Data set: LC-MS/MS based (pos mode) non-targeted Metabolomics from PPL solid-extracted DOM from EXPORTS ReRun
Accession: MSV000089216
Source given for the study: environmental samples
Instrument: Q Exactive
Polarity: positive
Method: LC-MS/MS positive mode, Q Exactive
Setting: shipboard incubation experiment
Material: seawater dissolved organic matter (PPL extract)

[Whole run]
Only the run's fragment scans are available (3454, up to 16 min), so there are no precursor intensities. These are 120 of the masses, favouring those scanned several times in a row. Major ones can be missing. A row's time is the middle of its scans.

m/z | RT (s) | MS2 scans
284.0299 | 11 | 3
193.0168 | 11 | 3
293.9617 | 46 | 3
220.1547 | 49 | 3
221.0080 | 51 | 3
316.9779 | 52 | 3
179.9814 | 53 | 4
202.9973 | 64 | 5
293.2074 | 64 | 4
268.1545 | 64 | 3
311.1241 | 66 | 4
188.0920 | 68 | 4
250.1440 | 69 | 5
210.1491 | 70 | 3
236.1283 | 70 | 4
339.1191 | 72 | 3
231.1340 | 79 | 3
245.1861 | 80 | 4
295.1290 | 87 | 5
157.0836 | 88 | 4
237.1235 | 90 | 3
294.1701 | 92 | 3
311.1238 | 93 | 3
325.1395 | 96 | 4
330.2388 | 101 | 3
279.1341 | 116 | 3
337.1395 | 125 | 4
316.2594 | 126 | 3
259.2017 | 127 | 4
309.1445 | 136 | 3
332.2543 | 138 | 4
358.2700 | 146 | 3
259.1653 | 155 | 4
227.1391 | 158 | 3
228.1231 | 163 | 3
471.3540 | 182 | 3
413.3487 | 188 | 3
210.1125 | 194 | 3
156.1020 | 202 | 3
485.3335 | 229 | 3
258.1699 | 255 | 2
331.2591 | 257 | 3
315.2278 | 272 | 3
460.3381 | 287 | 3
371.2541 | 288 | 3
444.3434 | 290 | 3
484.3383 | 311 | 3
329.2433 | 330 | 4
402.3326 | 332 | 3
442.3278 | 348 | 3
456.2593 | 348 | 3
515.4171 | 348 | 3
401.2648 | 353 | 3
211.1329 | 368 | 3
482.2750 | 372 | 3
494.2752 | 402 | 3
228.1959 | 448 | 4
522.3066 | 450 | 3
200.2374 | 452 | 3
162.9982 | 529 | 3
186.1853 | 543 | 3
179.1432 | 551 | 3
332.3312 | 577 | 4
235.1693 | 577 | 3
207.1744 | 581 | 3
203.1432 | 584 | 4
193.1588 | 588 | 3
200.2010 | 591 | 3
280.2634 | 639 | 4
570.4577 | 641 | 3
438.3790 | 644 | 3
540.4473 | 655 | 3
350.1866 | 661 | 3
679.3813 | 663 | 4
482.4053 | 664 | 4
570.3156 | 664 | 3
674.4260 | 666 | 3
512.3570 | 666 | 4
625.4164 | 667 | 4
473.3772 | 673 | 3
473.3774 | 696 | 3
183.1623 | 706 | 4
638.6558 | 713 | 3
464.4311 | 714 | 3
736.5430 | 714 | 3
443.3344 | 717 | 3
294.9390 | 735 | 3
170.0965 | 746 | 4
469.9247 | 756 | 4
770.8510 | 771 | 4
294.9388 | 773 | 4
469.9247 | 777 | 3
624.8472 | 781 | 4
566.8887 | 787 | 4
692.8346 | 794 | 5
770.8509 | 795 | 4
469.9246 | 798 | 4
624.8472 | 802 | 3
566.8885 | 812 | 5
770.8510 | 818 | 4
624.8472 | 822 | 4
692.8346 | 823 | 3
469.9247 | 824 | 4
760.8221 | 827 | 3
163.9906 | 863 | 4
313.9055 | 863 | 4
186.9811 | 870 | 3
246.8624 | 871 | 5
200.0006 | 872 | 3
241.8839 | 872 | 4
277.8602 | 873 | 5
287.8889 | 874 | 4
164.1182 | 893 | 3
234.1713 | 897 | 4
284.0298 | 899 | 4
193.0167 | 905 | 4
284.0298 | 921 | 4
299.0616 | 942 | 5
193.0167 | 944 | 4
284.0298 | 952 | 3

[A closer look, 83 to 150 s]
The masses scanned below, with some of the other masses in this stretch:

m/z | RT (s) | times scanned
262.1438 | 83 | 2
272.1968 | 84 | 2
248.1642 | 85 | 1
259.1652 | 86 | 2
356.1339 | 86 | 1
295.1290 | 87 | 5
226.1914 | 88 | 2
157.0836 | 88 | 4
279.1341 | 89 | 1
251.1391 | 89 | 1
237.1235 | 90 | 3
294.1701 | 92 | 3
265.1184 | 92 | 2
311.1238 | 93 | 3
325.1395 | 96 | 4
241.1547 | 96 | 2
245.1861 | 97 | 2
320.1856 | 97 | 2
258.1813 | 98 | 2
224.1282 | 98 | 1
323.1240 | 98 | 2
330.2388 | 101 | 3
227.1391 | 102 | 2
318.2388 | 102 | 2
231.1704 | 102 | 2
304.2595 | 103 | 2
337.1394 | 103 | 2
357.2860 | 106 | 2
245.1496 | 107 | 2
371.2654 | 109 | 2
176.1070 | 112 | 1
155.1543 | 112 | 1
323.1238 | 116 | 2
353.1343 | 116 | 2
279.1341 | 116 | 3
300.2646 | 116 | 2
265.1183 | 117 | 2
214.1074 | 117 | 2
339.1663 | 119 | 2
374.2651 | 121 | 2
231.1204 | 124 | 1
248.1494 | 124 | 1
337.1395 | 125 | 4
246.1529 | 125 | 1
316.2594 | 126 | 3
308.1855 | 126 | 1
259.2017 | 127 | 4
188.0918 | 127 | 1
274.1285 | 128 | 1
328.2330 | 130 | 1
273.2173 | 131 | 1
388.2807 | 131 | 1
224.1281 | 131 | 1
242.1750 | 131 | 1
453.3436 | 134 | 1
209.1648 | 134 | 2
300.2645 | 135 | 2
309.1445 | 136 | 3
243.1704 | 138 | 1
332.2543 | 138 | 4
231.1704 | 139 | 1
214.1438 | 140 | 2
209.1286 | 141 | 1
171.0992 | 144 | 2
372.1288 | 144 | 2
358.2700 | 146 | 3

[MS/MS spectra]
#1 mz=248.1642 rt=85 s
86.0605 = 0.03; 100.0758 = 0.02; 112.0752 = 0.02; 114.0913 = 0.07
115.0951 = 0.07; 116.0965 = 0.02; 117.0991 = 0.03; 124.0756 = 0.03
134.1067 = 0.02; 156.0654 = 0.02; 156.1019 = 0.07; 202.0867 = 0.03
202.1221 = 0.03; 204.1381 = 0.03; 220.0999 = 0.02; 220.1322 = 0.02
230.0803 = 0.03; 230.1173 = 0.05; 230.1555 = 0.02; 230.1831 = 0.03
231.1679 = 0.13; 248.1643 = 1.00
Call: Mass differences fit H2O to 230.1555, C2H6O to 202.1221. Low-mass fragments fit 114.0913 C6H12NO+, 100.0758 C5H10NO+, 86.0605 C4H8NO+.

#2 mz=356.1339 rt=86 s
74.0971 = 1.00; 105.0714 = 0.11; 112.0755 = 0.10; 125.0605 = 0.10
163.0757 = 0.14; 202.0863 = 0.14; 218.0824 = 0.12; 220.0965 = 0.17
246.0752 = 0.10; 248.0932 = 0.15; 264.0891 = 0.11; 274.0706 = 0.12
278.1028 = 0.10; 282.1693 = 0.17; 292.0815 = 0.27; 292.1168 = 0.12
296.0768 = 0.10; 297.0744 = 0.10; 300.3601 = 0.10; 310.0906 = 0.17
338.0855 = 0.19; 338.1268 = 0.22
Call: Tentative composition C16H22NO8+. Confidence 0.59.
Assigned peaks: m/z 74.0971 C4H12N+ | m/z 112.0755 C6H10NO+ | m/z 125.0605 C7H9O2+ | m/z 163.0757 C10H11O2+ | m/z 202.0863 C12H12NO2+ | m/z 218.0824 C12H12NO3+ | m/z 246.0752 C10H14O7+• | m/z 248.0932 C13H14NO4+ | m/z 278.1028 C14H16NO5+ loss of C2H6O3 | m/z 296.0768 C13H14NO7+ loss of C3H8O

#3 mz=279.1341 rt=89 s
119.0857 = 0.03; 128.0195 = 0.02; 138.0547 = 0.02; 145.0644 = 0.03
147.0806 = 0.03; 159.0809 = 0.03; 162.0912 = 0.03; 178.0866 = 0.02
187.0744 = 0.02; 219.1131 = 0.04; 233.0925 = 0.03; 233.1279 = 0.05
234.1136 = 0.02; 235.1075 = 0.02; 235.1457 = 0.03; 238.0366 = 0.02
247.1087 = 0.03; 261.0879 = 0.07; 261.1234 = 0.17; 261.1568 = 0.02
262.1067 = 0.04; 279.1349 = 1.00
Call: Tentative composition C14H19N2O4+. Confidence 0.57.
Assigned peaks: m/z 119.0857 C9H11+ | m/z 138.0547 C7H8NO2+ | m/z 145.0644 C10H9O+ | m/z 147.0806 C10H11O+ | m/z 159.0809 C11H11O+ | m/z 162.0912 C10H12NO+ | m/z 178.0866 C10H12NO2+ | m/z 219.1131 C12H15N2O2+ loss of C2H4O2 | m/z 233.0925 C12H13N2O3+ loss of C2H6O | m/z 234.1136 C13H16NO3+ loss of CH3NO | m/z 235.1075 C12H15N2O3+ loss of C2H4O | m/z 235.1457 C13H19N2O2+ loss of CO2 | m/z 247.1087 C13H15N2O3+ loss of CH4O | m/z 261.1234 C14H17N2O3+ loss of H2O | m/z 279.1349 C14H19N2O4+ precursor

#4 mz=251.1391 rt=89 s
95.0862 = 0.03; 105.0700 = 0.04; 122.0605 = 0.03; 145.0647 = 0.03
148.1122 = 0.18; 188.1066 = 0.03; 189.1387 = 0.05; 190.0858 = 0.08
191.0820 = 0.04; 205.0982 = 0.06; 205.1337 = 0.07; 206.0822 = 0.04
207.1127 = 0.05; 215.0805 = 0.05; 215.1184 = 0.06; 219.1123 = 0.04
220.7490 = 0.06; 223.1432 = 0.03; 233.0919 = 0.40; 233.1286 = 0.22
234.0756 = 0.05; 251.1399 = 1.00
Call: Composition C13H19N2O3+; not identified further. Confidence 0.98.
Assigned peaks: m/z 95.0862 C7H11+ | m/z 105.0700 C8H9+ | m/z 122.0605 C7H8NO+ | m/z 145.0647 C10H9O+ | m/z 148.1122 C10H14N+ | m/z 189.1387 C12H17N2+ loss of CH2O3 | m/z 191.0820 C10H11N2O2+ loss of C3H8O | m/z 205.0982 C11H13N2O2+ loss of C2H6O | m/z 205.1337 C12H17N2O+ loss of CH2O2 | m/z 206.0822 C11H12NO3+ loss of C2H7N | m/z 207.1127 C11H15N2O2+ loss of C2H4O | m/z 215.1184 C13H15N2O+ loss of 2 H2O | m/z 233.1286 C13H17N2O2+ loss of H2O | m/z 251.1399 C13H19N2O3+ precursor

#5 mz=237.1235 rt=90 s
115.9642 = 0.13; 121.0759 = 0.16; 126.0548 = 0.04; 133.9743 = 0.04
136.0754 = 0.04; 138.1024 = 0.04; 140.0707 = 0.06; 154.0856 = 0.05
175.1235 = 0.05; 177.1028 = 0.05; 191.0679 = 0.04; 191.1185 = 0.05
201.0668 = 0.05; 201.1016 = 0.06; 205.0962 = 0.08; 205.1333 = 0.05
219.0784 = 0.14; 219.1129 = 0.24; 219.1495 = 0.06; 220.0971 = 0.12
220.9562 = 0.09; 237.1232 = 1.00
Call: Composition C12H17N2O3+; not identified further. A better scan would help confirm this. Confidence 0.97.
Assigned peaks: m/z 121.0759 C7H9N2+ | m/z 126.0548 C6H8NO2+ | m/z 136.0754 C8H10NO+ | m/z 140.0707 C7H10NO2+ loss of C5H7NO | m/z 175.1235 C11H15N2+ loss of CH2O3 | m/z 177.1028 C10H13N2O+ loss of C2H4O2 | m/z 191.1185 C11H15N2O+ loss of CH2O2 | m/z 219.1129 C12H15N2O2+ loss of H2O | m/z 220.0971 C12H14NO3+ loss of NH3 | m/z 237.1232 C12H17N2O3+ precursor

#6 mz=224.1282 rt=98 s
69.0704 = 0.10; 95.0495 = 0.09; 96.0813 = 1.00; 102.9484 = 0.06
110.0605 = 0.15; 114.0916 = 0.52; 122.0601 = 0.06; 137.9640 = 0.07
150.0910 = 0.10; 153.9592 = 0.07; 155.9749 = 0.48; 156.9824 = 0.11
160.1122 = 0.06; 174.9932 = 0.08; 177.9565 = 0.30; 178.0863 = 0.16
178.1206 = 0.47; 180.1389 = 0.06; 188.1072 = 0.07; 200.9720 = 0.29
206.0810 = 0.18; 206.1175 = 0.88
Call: Mass differences fit H2O to 206.1175, C2H6O to 178.0863. Tentative formulas, best first: C12H18NO3+ 0.84. Top candidate: [M+H]+ of C12H17NO3. Assuming C12H18NO3+: assigned ions: 206.1175 C12H16NO2+, 188.1072 C12H14NO+, 180.1389 C11H18NO+, 178.0863 C10H12NO2+, 160.1122 C11H14N+, 150.0910 C9H12NO+, 122.0601 C7H8NO+, 114.0916 C6H12NO+, 110.0605 C6H8NO+, 96.0813 C6H10N+, 95.0495 C6H7O+, 69.0704 C5H9+.

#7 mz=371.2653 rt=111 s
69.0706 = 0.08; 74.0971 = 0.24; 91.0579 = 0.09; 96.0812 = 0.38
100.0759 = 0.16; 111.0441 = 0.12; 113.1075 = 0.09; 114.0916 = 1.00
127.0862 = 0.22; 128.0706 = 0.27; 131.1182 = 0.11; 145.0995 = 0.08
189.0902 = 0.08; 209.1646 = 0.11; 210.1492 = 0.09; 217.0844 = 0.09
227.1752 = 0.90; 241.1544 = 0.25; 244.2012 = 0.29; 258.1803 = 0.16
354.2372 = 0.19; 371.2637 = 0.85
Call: Low-mass fragments fit 131.1182 C6H15N2O+, 128.0706 C6H10NO2+, 114.0916 C6H12NO+, 113.1075 C6H13N2+, 111.0441 C6H7O2+, 100.0759 C5H10NO+, 96.0812 C6H10N+, 74.0971 C4H12N+.

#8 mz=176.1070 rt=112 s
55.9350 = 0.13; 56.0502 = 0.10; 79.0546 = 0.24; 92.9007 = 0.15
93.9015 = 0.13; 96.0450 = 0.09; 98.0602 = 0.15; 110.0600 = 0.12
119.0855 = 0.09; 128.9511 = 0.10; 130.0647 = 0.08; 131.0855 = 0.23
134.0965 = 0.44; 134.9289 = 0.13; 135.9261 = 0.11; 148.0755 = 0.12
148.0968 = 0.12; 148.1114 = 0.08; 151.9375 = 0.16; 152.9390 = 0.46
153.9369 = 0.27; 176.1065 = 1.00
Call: Composition C11H14NO+; not identified further. Another ion of the same compound would help confirm this.

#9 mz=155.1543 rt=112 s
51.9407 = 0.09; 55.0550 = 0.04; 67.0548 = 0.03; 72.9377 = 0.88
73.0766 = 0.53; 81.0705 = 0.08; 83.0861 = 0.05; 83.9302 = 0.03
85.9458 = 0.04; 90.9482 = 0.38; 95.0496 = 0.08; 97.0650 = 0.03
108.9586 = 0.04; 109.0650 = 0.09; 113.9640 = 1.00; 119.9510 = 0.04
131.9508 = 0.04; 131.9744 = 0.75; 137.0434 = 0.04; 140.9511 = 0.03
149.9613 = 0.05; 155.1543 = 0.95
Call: Tentative composition C9H19N2+. The call may need more than this one scan. Some main peaks are unassigned, so the spectrum may be mixed.

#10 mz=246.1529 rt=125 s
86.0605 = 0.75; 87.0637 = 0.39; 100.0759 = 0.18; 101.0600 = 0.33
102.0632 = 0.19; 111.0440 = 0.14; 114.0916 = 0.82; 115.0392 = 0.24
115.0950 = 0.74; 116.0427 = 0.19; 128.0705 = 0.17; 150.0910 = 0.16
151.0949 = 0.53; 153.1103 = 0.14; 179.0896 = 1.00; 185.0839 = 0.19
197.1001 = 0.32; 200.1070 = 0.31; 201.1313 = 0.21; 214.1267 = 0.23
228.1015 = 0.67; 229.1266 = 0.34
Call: Tentative composition C11H21N2O4+. What was isolated is the M+1 isotope of that ion.

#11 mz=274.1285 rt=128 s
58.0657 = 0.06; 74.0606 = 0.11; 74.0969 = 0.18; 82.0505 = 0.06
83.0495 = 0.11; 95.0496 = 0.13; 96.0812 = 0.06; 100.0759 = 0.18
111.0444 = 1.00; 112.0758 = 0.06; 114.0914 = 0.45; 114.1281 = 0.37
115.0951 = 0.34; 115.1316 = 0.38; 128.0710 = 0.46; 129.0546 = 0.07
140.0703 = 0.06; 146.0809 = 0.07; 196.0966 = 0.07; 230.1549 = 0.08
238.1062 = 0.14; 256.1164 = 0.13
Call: Likely formula C12H19NO6 ([M+H]+, ion C12H20NO6+). A better scan would help confirm this. Confidence 0.78.
Assigned peaks: m/z 58.0657 C3H8N+ | m/z 74.0606 C3H8NO+ | m/z 74.0969 C4H12N+ | m/z 83.0495 C5H7O+ | m/z 95.0496 C6H7O+ | m/z 96.0812 C6H10N+ | m/z 100.0759 C5H10NO+ | m/z 111.0444 C6H7O2+ | m/z 112.0758 C6H10NO+ | m/z 114.0914 C6H12NO+ | m/z 114.1281 C7H16N+ | m/z 128.0710 C6H10NO2+ | m/z 129.0546 C6H9O3+ | m/z 140.0703 C7H10NO2+ | m/z 146.0809 C6H12NO3+ | m/z 196.0966 C10H14NO3+ loss of C2H6O3

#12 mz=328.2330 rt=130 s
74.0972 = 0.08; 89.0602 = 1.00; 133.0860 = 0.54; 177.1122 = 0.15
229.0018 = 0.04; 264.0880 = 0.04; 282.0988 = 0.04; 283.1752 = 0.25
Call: Likely formula C14H30O7 ([M+NH4]+, ion C14H34NO7+). Confidence 0.91. Likely class: Organooxygen compounds.
Assigned peaks: m/z 89.0602 C4H9O2+ | m/z 133.0860 C6H13O3+ | m/z 177.1122 C8H17O4+ | m/z 283.1752 C12H27O7+ loss of C2H7N
Ranked candidates for C14H30O7 [M+NH4]+: CCOCCOCCOCCOCCOCCOCCO (0.48) | CCC(O)COCCOCCOCCOCCOCCO (0.03) | other (0.49)

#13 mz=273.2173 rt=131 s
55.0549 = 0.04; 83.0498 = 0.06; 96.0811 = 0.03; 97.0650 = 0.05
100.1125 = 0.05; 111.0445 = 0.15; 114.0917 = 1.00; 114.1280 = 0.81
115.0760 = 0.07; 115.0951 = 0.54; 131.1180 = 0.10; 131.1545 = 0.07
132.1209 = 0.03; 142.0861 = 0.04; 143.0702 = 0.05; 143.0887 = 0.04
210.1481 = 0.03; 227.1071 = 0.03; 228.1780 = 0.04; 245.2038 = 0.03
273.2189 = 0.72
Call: Likely formula C14H28N2O3 ([M+H]+, ion C14H29N2O3+). Confidence 0.92. Likely class: Fatty Acyls. A better scan would help confirm this.
Assigned peaks: m/z 55.0549 C4H7+ | m/z 83.0498 C5H7O+ | m/z 97.0650 C6H9O+ | m/z 100.1125 C6H14N+ | m/z 111.0445 C6H7O2+ | m/z 114.0917 C6H12NO+ | m/z 114.1280 C7H16N+ | m/z 115.0760 C6H11O2+ | m/z 131.1180 C6H15N2O+ | m/z 131.1545 C7H19N2+ | m/z 142.0861 C7H12NO2+ | m/z 143.0702 C7H11O3+ | m/z 273.2189 C14H29N2O3+ precursor
Ranked candidates for C14H28N2O3 [M+H]+: CNCCCCCCNC(=O)CCCCCC(=O)O (in silico) (0.13) | other (0.87)

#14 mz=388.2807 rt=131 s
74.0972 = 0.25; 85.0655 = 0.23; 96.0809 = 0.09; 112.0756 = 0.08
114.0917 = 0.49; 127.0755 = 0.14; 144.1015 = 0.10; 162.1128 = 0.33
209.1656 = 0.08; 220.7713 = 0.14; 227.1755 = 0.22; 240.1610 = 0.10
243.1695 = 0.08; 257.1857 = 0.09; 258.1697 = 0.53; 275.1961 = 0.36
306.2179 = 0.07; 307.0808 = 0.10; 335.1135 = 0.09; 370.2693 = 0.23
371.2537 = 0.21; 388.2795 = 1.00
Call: Low-mass fragments fit 162.1128 C7H16NO3+, 127.0755 C7H11O2+, 114.0917 C6H12NO+, 112.0756 C6H10NO+, 96.0809 C6H10N+, 85.0655 C5H9O+.

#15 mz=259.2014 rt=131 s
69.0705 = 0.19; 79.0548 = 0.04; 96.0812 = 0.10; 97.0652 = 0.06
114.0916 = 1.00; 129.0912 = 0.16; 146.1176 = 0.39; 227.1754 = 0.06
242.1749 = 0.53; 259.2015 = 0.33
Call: Likely formula C13H26N2O3 ([M+H]+, ion C13H27N2O3+). Confidence 0.99. Likely class: Fatty Acyls.
Assigned peaks: m/z 69.0705 C5H9+ | m/z 79.0548 C6H7+ | m/z 96.0812 C6H10N+ | m/z 97.0652 C6H9O+ | m/z 114.0916 C6H12NO+ | m/z 129.0912 C7H13O2+ | m/z 146.1176 C7H16NO2+ | m/z 227.1754 C12H23N2O2+ loss of CH4O | m/z 242.1749 C13H24NO3+ loss of NH3 | m/z 259.2015 C13H27N2O3+ precursor
Ranked candidates for C13H26N2O3 [M+H]+: methyl 6-(6-aminohexanoylamino)hexanoate, COC(=O)CCCCCNC(=O)CCCCCN (in silico) (0.14) | other (0.86)

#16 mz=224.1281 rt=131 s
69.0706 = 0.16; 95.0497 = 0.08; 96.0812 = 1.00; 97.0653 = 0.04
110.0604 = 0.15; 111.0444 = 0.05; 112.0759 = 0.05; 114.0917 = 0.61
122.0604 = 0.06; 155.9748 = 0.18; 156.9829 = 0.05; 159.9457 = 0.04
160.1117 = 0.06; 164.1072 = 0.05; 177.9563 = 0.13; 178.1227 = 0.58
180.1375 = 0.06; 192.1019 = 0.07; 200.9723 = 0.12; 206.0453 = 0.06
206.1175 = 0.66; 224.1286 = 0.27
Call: Composition C12H18NO3+; not identified further. Confidence 1.00.
Assigned peaks: m/z 69.0706 C5H9+ | m/z 95.0497 C6H7O+ | m/z 96.0812 C6H10N+ | m/z 110.0604 C6H8NO+ | m/z 111.0444 C6H7O2+ | m/z 112.0759 C6H10NO+ | m/z 114.0917 C6H12NO+ | m/z 122.0604 C7H8NO+ | m/z 160.1117 C11H14N+ loss of CH2O2 + H2O | m/z 164.1072 C10H14NO+ loss of C2H4O2 | m/z 178.1227 C11H16NO+ loss of CH2O2 | m/z 192.1019 C11H14NO2+ loss of CH4O | m/z 206.1175 C12H16NO2+ loss of H2O | m/z 224.1286 C12H18NO3+ precursor

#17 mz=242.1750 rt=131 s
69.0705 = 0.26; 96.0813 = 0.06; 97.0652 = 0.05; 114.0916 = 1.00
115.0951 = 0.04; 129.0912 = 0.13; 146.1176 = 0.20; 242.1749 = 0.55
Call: Elutes with scan 15, and together they fit one molecule, C13H26N2O3, as [M+H]+ there and [M+H-NH3]+ here. So this ion is probably C13H24NO3+.
Assigned peaks: m/z 69.0705 C5H9+ | m/z 96.0813 C6H10N+ | m/z 97.0652 C6H9O+ | m/z 114.0916 C6H12NO+ | m/z 129.0912 C7H13O2+ | m/z 146.1176 C7H16NO2+ loss of C6H8O | m/z 242.1749 C13H24NO3+ precursor

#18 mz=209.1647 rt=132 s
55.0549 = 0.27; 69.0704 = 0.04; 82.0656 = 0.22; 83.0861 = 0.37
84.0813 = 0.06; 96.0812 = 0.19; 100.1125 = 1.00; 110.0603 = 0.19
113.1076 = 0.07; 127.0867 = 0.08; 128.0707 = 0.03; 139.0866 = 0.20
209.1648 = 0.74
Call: Composition C12H21N2O+; not identified further. Confidence 1.00.
Assigned peaks: m/z 55.0549 C4H7+ | m/z 69.0704 C5H9+ | m/z 82.0656 C5H8N+ | m/z 83.0861 C6H11+ | m/z 84.0813 C5H10N+ | m/z 96.0812 C6H10N+ | m/z 100.1125 C6H14N+ | m/z 110.0603 C6H8NO+ loss of C6H13N | m/z 113.1076 C6H13N2+ loss of C6H8O | m/z 127.0867 C6H11N2O+ loss of C6H10 | m/z 139.0866 C7H11N2O+ loss of C5H10 | m/z 209.1648 C12H21N2O+ precursor

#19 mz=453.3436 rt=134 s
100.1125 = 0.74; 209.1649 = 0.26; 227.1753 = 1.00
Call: Composition C24H45N4O4+; not identified further. Confidence 0.91.
Assigned peaks: m/z 100.1125 C6H14N+ | m/z 209.1649 C12H21N2O+ | m/z 227.1753 C12H23N2O2+

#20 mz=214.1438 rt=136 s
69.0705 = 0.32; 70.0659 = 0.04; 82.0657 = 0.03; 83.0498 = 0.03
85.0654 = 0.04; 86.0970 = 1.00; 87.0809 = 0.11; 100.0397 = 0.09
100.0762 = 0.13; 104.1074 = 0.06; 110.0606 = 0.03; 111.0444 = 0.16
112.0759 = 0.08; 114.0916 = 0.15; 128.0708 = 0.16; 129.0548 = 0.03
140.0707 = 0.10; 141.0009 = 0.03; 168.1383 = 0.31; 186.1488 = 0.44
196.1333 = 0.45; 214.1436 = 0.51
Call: Composition C11H20NO3+; not identified further. Confidence 1.00.
Assigned peaks: m/z 69.0705 C5H9+ | m/z 70.0659 C4H8N+ | m/z 86.0970 C5H12N+ | m/z 87.0809 C5H11O+ | m/z 100.0397 C4H6NO2+ | m/z 100.0762 C5H10NO+ | m/z 104.1074 C5H14NO+ | m/z 111.0444 C6H7O2+ | m/z 112.0759 C6H10NO+ | m/z 114.0916 C6H12NO+ | m/z 128.0708 C6H10NO2+ loss of C5H10O | m/z 140.0707 C7H10NO2+ loss of C4H10O | m/z 168.1383 C10H18NO+ loss of CH2O2 | m/z 186.1488 C10H20NO2+ loss of CO | m/z 196.1333 C11H18NO2+ loss of H2O | m/z 214.1436 C11H20NO3+ precursor

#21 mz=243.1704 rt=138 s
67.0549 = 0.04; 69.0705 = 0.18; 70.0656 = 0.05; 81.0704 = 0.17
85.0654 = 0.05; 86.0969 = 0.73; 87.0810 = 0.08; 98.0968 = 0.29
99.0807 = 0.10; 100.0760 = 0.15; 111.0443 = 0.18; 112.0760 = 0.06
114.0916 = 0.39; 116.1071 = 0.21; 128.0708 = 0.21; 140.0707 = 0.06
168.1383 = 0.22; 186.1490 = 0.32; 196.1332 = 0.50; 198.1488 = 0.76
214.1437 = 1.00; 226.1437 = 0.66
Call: Composition C12H23N2O3+; not identified further. Confidence 0.98.
Assigned peaks: m/z 69.0705 C5H9+ | m/z 70.0656 C4H8N+ | m/z 81.0704 C6H9+ | m/z 85.0654 C5H9O+ | m/z 86.0969 C5H12N+ | m/z 87.0810 C5H11O+ | m/z 98.0968 C6H12N+ | m/z 99.0807 C6H11O+ | m/z 100.0760 C5H10NO+ | m/z 111.0443 C6H7O2+ | m/z 112.0760 C6H10NO+ | m/z 114.0916 C6H12NO+ | m/z 116.1071 C6H14NO+ | m/z 128.0708 C6H10NO2+ | m/z 140.0707 C7H10NO2+ | m/z 168.1383 C10H18NO+ loss of C2H5NO2 | m/z 186.1490 C10H20NO2+ loss of C2H3NO | m/z 196.1332 C11H18NO2+ loss of CH5NO | m/z 198.1488 C11H20NO2+ loss of CH3NO | m/z 214.1437 C11H20NO3+ loss of CH3N | m/z 226.1437 C12H20NO3+ loss of NH3

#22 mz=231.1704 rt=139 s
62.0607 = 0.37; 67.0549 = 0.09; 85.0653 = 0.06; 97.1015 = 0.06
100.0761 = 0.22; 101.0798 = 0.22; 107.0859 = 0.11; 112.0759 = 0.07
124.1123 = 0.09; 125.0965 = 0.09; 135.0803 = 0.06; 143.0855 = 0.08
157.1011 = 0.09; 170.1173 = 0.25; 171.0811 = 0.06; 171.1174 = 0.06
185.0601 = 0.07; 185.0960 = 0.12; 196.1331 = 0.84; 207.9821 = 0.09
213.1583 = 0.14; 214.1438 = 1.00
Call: Likely formula C11H22N2O3 ([M+H]+, ion C11H23N2O3+). Confidence 0.93.
Assigned peaks: m/z 62.0607 C2H8NO+ | m/z 67.0549 C5H7+ | m/z 85.0653 C5H9O+ | m/z 97.1015 C7H13+ | m/z 100.0761 C5H10NO+ | m/z 107.0859 C8H11+ | m/z 112.0759 C6H10NO+ | m/z 124.1123 C8H14N+ | m/z 125.0965 C8H13O+ | m/z 135.0803 C9H11O+ | m/z 170.1173 C9H16NO2+ loss of C2H7NO | m/z 196.1331 C11H18NO2+ loss of H2O + NH3 | m/z 214.1438 C11H20NO3+ loss of NH3
Ranked candidates for C11H22N2O3 [M+H]+: N'-(2-hydroxyethyl)nonanediamide, NC(=O)CCCCCCCC(=O)NCCO (0.50) | other (0.50)

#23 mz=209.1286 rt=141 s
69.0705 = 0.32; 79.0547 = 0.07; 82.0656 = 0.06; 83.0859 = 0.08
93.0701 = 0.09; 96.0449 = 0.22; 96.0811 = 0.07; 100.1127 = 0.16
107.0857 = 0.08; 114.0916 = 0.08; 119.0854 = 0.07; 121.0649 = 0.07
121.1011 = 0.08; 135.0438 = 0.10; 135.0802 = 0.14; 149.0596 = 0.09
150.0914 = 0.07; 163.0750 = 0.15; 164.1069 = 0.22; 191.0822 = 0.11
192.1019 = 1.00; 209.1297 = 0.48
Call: Composition C11H17N2O2+; not identified further. Confidence 0.97.
Assigned peaks: m/z 69.0705 C5H9+ | m/z 79.0547 C6H7+ | m/z 82.0656 C5H8N+ | m/z 83.0859 C6H11+ | m/z 93.0701 C7H9+ | m/z 96.0449 C5H6NO+ | m/z 96.0811 C6H10N+ | m/z 100.1127 C6H14N+ | m/z 107.0857 C8H11+ | m/z 114.0916 C6H12NO+ loss of C5H5NO | m/z 119.0854 C9H11+ loss of C2H6N2O2 | m/z 121.0649 C8H9O+ loss of C3H8N2O | m/z 121.1011 C9H13+ loss of C2H4N2O2 | m/z 135.0438 C8H7O2+ loss of C3H10N2 | m/z 135.0802 C9H11O+ loss of C2H6N2O | m/z 149.0596 C9H9O2+ loss of C2H8N2 | m/z 150.0914 C9H12NO+ loss of C2H5NO | m/z 163.0750 C10H11O2+ loss of CH6N2 | m/z 164.1069 C10H14NO+ loss of CH3NO | m/z 192.1019 C11H14NO2+ loss of NH3 | m/z 209.1297 C11H17N2O2+ precursor

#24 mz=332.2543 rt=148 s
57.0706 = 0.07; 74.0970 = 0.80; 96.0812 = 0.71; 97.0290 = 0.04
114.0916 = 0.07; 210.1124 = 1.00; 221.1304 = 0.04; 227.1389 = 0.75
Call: Tentative composition C16H34N3O4+. Another ion of the same compound would help confirm this.

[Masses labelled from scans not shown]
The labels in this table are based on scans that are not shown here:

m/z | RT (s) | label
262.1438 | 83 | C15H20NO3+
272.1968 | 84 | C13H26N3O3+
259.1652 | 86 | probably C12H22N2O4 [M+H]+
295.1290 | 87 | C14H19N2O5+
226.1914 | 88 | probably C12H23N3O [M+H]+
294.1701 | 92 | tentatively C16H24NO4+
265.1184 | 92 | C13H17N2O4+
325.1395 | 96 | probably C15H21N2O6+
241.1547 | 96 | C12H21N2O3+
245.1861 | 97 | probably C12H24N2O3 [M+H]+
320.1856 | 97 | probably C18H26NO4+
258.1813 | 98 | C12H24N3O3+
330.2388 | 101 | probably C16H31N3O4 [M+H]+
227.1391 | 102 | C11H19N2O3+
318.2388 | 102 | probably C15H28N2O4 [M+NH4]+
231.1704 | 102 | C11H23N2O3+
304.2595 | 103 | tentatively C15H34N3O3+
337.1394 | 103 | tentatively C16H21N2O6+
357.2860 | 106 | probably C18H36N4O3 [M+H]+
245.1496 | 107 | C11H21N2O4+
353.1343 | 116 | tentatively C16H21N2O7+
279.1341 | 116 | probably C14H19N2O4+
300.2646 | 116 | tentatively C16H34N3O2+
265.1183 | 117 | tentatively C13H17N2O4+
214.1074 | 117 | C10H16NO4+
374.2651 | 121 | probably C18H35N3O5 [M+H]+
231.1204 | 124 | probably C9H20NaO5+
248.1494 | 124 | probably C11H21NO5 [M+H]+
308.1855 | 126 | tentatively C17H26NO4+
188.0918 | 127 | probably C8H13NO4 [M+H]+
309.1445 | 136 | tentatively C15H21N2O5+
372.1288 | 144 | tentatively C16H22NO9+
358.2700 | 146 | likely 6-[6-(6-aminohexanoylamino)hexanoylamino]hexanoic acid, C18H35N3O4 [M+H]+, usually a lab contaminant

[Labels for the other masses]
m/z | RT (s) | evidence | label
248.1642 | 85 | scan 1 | unassigned
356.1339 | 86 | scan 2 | tentatively C16H22NO8+
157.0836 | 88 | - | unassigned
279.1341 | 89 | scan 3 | tentatively C14H19N2O4+
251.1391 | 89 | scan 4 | C13H19N2O3+
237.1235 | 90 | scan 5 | probably C12H17N2O3+
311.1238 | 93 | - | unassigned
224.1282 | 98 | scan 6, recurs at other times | unassigned (perhaps background, or a peak's tail)
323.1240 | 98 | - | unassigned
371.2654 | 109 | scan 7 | unassigned
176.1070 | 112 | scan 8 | probably C11H14NO+
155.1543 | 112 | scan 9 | tentatively C9H19N2+ (the spectrum may be mixed)
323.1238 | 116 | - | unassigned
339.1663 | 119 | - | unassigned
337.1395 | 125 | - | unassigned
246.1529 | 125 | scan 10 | perhaps an isotope peak of C11H21N2O4+
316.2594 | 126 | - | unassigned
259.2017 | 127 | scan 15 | probably C13H26N2O3 [M+H]+
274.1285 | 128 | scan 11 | probably C12H19NO6 [M+H]+
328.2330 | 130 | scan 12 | probably C14H30O7 [M+NH4]+, in a PEG-type series, so probably a contaminant
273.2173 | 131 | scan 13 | probably C14H28N2O3 [M+H]+
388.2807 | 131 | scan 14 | unassigned
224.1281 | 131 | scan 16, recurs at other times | C12H18NO3+ (perhaps background, or a peak's tail)
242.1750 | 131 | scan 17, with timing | probably [M+H-NH3]+ of the molecule that gives 259.2017 (C13H26N2O3)
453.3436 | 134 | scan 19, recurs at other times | C24H45N4O4+ (perhaps background, or a peak's tail)
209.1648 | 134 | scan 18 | C12H21N2O+
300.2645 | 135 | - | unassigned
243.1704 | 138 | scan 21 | C12H23N2O3+
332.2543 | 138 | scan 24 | tentatively C16H34N3O4+
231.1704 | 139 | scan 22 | probably C11H22N2O3 [M+H]+
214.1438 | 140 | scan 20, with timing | probably [M+H-NH3]+ of the molecule that gives 231.1704 (C11H22N2O3)
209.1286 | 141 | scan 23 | C11H17N2O2+
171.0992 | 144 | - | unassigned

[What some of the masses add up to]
- At 127 s, 2 masses probably come from one molecule, C13H26N2O3: 259.2017 [M+H]+ and 242.1750 [M+H-NH3]+.
- At 139 s, 2 masses probably come from one molecule, C11H22N2O3: 231.1704 [M+H]+ and 214.1438 [M+H-NH3]+.